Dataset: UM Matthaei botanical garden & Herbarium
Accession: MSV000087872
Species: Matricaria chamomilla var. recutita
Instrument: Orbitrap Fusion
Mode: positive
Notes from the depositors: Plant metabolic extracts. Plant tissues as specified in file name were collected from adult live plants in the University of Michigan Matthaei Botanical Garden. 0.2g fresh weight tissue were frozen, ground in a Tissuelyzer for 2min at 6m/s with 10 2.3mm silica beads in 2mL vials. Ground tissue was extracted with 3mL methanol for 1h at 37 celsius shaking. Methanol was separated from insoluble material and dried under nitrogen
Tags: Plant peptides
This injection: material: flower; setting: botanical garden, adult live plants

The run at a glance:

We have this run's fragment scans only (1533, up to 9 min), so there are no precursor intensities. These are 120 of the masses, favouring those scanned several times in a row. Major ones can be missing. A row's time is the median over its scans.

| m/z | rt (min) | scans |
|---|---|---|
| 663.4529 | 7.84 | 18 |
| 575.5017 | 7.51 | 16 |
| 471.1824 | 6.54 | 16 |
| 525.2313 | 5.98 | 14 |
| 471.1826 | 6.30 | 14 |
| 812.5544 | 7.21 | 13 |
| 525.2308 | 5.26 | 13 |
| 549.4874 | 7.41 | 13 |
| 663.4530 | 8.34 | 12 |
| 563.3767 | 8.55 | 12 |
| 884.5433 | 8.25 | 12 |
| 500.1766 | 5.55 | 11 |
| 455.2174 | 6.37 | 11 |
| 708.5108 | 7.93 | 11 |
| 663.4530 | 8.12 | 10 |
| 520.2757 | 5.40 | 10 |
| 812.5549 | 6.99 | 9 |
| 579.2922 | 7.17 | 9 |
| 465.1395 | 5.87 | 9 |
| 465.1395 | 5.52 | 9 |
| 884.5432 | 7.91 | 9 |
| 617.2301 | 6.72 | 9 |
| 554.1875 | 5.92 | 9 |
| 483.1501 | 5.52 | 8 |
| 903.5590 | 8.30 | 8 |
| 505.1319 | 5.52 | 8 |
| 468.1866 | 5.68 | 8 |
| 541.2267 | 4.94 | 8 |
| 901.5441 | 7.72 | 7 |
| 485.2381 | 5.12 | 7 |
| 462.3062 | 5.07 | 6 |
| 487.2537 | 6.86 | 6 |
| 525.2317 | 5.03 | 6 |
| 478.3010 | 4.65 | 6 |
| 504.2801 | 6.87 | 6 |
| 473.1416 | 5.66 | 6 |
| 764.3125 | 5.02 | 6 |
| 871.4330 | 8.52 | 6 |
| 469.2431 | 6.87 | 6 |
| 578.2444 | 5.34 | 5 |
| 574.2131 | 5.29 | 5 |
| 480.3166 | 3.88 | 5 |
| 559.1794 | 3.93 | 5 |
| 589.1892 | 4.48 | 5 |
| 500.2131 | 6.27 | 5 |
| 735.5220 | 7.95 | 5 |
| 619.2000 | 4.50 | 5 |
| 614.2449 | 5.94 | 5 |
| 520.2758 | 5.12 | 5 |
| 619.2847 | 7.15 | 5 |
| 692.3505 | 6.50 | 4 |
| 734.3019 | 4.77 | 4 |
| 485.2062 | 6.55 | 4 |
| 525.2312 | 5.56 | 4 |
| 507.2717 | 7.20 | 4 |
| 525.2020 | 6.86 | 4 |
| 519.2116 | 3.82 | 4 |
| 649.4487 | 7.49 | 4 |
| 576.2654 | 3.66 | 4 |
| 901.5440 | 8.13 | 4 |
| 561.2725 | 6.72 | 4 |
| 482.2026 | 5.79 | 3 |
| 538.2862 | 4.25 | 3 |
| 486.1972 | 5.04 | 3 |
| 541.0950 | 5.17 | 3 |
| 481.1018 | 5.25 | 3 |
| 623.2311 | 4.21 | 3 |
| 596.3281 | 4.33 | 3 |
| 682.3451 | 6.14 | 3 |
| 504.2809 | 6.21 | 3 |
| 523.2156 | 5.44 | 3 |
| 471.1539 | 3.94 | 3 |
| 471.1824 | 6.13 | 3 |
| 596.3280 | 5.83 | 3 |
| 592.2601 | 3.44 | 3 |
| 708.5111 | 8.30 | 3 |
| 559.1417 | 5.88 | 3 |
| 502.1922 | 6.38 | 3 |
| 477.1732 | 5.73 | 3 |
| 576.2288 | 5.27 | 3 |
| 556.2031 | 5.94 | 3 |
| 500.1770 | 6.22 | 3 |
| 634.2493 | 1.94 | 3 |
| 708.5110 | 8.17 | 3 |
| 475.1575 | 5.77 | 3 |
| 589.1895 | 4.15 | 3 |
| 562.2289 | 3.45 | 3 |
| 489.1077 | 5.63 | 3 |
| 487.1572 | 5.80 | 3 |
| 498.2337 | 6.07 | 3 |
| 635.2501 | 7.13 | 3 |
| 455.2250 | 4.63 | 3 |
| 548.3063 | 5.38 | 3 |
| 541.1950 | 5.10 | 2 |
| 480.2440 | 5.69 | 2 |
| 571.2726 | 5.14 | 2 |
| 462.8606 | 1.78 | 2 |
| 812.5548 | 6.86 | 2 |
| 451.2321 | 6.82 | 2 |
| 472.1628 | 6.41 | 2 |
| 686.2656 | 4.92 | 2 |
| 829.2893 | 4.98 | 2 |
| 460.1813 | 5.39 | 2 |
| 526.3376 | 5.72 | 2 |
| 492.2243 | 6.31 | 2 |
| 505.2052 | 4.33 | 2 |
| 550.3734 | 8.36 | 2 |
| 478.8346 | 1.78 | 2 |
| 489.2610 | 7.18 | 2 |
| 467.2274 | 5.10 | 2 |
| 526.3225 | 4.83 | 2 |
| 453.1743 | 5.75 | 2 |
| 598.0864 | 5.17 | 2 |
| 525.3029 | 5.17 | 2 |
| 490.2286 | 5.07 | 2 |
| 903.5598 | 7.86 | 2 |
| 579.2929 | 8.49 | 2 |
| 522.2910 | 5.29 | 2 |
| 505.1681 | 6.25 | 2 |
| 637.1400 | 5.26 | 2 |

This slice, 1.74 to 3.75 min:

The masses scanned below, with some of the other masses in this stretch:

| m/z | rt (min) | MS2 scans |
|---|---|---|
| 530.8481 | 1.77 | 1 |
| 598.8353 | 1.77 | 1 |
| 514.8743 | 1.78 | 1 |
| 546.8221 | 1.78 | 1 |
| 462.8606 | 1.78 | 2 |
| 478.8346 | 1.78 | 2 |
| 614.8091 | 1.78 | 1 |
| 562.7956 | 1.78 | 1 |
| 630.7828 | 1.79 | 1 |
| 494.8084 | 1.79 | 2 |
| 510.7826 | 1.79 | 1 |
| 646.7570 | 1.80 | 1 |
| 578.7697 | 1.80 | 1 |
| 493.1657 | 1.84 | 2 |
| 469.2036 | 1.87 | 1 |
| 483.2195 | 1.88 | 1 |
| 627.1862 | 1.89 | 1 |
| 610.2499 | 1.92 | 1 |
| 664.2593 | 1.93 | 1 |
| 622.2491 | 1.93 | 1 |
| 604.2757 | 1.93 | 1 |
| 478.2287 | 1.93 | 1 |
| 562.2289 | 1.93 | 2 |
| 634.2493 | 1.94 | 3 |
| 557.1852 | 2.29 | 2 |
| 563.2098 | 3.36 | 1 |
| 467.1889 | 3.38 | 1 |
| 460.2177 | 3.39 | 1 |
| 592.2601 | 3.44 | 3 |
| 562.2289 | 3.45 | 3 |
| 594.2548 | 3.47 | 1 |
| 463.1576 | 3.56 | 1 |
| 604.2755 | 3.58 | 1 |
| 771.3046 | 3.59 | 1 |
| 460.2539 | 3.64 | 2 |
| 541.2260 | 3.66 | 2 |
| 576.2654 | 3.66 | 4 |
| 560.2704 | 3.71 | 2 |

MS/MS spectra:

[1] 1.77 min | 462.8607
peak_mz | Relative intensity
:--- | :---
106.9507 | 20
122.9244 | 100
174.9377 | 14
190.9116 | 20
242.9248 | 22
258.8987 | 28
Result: Likely inorganic or metal-containing ion.

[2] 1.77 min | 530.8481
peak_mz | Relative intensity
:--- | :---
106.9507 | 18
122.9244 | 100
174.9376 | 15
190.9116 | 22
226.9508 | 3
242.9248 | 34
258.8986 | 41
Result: Likely inorganic or metal-containing ion.

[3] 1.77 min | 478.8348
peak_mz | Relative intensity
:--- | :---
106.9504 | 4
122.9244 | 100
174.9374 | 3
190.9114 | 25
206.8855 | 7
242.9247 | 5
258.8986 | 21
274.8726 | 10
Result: Likely inorganic or metal-containing ion.

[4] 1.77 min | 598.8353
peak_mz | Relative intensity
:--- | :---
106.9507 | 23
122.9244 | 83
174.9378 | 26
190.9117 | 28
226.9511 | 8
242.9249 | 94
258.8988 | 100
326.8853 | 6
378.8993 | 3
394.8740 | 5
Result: Likely inorganic or metal-containing ion.

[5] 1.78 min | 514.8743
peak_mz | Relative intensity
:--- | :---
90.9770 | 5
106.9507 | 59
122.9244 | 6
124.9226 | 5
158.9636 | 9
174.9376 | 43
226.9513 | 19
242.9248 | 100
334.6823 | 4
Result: Likely inorganic or metal-containing ion.

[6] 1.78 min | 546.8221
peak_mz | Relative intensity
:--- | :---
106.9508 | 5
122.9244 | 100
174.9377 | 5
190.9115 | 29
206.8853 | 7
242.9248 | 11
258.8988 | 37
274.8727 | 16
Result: Likely inorganic or metal-containing ion.

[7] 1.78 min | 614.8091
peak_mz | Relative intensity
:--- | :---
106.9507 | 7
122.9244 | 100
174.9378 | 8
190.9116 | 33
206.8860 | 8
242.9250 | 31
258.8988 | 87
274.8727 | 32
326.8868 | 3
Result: Likely inorganic or metal-containing ion.

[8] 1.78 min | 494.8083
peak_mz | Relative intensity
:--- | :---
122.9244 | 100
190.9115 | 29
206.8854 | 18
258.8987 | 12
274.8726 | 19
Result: Likely inorganic or metal-containing ion.

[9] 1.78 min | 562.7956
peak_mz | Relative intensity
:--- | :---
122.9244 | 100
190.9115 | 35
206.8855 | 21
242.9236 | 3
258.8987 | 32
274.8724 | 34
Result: Likely inorganic or metal-containing ion.

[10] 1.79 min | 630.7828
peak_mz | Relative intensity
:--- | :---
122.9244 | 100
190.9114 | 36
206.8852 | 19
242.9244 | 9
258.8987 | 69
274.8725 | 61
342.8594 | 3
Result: Likely inorganic or metal-containing ion.

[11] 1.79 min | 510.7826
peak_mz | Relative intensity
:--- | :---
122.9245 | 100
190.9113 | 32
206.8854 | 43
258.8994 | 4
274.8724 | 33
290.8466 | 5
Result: Likely inorganic or metal-containing ion.

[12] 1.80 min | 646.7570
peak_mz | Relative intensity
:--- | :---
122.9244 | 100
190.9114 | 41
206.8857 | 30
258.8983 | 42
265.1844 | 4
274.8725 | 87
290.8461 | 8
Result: Likely inorganic or metal-containing ion.

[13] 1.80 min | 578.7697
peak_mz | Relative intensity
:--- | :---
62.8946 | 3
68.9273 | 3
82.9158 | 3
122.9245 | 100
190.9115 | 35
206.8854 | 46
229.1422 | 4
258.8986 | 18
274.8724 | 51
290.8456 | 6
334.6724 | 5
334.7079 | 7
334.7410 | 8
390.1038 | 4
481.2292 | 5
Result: Likely inorganic or metal-containing ion.

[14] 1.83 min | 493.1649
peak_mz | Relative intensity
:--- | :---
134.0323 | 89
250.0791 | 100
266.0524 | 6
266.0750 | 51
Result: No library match. Candidate ion formulas, none certain: C19H29N2O13+, score 0.17.

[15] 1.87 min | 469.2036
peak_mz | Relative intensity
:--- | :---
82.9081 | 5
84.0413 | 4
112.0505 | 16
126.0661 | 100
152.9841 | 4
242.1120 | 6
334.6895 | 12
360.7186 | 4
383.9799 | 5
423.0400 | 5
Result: C21H34NaO10+; most likely C21H34O10 as [M+Na]+. No structure assigned. A better scan would help confirm this.
Structure candidates for C21H34O10 [M+Na]+, most likely first:
  CC(=CCC(COC1OC(CO)C(O)C(O)C1O)C(C)C(=O)O)CC1CC(C)C(=O)O1 0.10
  none of these 0.90

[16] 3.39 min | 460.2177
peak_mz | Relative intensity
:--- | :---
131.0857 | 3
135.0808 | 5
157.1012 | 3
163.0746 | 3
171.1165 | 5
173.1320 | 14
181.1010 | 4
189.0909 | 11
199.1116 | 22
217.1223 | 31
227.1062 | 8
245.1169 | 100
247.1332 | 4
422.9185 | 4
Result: C21H34NO10+; most likely C21H30O10 as [M+NH4]+. No structure assigned.
Fragment ions:
  247.1332: C15H19O3+
  245.1169: C15H17O3+
  227.1062: C15H15O2+
  217.1223: C14H17O2+
  199.1116: C14H15O+
  189.0909: C12H13O2+
  173.1320: C13H17+
  171.1165: C13H15+
  135.0808: C9H11O+

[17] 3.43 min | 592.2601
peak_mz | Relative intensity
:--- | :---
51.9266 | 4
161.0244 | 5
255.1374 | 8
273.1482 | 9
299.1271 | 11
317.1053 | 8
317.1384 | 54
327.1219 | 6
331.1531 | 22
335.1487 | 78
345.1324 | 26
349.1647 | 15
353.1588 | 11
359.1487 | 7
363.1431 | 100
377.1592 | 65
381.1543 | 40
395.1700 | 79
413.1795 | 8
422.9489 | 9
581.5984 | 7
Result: C26H42NO14+; most likely C26H38O14 as [M+NH4]+. No structure assigned.
Fragment ions:
  413.1795: C20H29O9+ (loss of C6H13NO5)
  395.1700: C20H27O8+ (loss of C6H15NO6)
  381.1543: C19H25O8+
  353.1588: C18H25O7+
  349.1647: C19H25O6+
  335.1487: C18H23O6+
  317.1384: C18H21O5+
  299.1271: C18H19O4+
  273.1482: C17H21O3+
  255.1374: C17H19O2+
  161.0244: C9H5O3+

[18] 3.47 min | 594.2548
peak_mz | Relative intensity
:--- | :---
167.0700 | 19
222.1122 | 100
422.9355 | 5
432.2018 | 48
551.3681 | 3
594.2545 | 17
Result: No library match. Candidate ion formulas, none certain: C29H40NO12+, score 0.45. Losses from the precursor: C6H10O5 to 432.2018.

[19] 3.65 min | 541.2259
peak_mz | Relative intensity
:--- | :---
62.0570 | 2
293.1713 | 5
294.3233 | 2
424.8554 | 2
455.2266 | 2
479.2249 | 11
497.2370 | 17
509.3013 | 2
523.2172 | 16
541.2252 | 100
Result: C24H38NaO12+; most likely C24H38O12 as [M+Na]+. No structure assigned.
Fragment ions:
  541.2252: C24H38NaO12+ (precursor)
  523.2172: C24H36NaO11+ (loss of H2O)
  497.2370: C23H38NaO10+ (loss of CO2)
  479.2249: C23H36NaO9+ (loss of CH2O3)
  455.2266: C21H36NaO9+ (loss of C3H2O3)
  293.1713: C15H26NaO4+

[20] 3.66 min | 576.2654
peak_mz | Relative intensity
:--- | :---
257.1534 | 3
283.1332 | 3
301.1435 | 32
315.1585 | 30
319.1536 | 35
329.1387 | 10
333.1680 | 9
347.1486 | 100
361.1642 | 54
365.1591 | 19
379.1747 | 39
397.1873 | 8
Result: C26H42NO13+; most likely C26H38O13 as [M+NH4]+. No structure assigned.
Fragment ions:
  397.1873: C20H29O8+ (loss of C6H13NO5)
  379.1747: C20H27O7+ (loss of C6H15NO6)
  365.1591: C19H25O7+
  319.1536: C18H23O5+
  315.1585: C19H23O4+
  301.1435: C18H21O4+

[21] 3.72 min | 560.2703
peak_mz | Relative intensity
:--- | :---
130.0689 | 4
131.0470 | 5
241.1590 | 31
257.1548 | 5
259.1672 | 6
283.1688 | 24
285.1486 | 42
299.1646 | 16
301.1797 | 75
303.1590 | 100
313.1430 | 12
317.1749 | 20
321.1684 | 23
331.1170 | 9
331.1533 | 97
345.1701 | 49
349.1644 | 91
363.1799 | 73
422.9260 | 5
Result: C26H42NO12+; most likely C26H38O12 as [M+NH4]+. No structure assigned.
Fragment ions:
  363.1799: C20H27O6+ (loss of C6H15NO6)
  349.1644: C19H25O6+
  321.1684: C18H25O5+
  317.1749: C19H25O4+
  303.1590: C18H23O4+
  301.1797: C19H25O3+
  299.1646: C19H23O3+
  285.1486: C18H21O3+
  283.1688: C19H23O2+
  257.1548: C17H21O2+
  241.1590: C17H21O+

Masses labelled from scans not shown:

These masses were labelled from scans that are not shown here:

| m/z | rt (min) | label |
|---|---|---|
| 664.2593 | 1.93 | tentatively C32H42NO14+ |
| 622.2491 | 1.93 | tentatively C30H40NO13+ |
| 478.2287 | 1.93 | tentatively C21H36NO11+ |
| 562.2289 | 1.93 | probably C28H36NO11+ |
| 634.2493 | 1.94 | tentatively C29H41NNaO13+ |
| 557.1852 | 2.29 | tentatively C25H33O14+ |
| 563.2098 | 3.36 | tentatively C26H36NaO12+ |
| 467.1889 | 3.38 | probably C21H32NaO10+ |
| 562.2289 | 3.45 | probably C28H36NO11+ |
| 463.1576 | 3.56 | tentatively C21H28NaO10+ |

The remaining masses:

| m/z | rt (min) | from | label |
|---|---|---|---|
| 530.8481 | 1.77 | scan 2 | probably an inorganic or metal-containing ion |
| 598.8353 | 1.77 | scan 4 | probably an inorganic or metal-containing ion |
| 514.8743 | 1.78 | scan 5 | probably an inorganic or metal-containing ion |
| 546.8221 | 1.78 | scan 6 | probably an inorganic or metal-containing ion |
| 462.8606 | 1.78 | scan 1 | probably an inorganic or metal-containing ion |
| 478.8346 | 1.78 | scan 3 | probably an inorganic or metal-containing ion |
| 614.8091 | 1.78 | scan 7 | probably an inorganic or metal-containing ion |
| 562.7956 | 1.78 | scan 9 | probably an inorganic or metal-containing ion |
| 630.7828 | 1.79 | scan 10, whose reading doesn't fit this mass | unlabelled |
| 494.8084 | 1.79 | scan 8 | probably an inorganic or metal-containing ion |
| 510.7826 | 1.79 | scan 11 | probably an inorganic or metal-containing ion |
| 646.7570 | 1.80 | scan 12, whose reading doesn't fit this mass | unlabelled |
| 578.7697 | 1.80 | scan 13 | probably an inorganic or metal-containing ion |
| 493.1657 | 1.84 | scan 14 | unlabelled |
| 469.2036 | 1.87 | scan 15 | probably C21H34O10 [M+Na]+ |
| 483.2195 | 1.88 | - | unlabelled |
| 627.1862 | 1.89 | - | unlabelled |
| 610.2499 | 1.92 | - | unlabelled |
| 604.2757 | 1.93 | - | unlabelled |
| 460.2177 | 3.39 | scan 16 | probably C21H30O10 [M+NH4]+ |
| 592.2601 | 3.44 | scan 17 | probably C26H38O14 [M+NH4]+ |
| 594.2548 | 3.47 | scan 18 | unlabelled |
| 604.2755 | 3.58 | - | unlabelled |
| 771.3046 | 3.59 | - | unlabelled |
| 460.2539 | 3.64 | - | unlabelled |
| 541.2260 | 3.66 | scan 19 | probably C24H38O12 [M+Na]+ |
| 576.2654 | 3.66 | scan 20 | probably C26H38O13 [M+NH4]+ |
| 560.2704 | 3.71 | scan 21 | probably C26H38O12 [M+NH4]+ |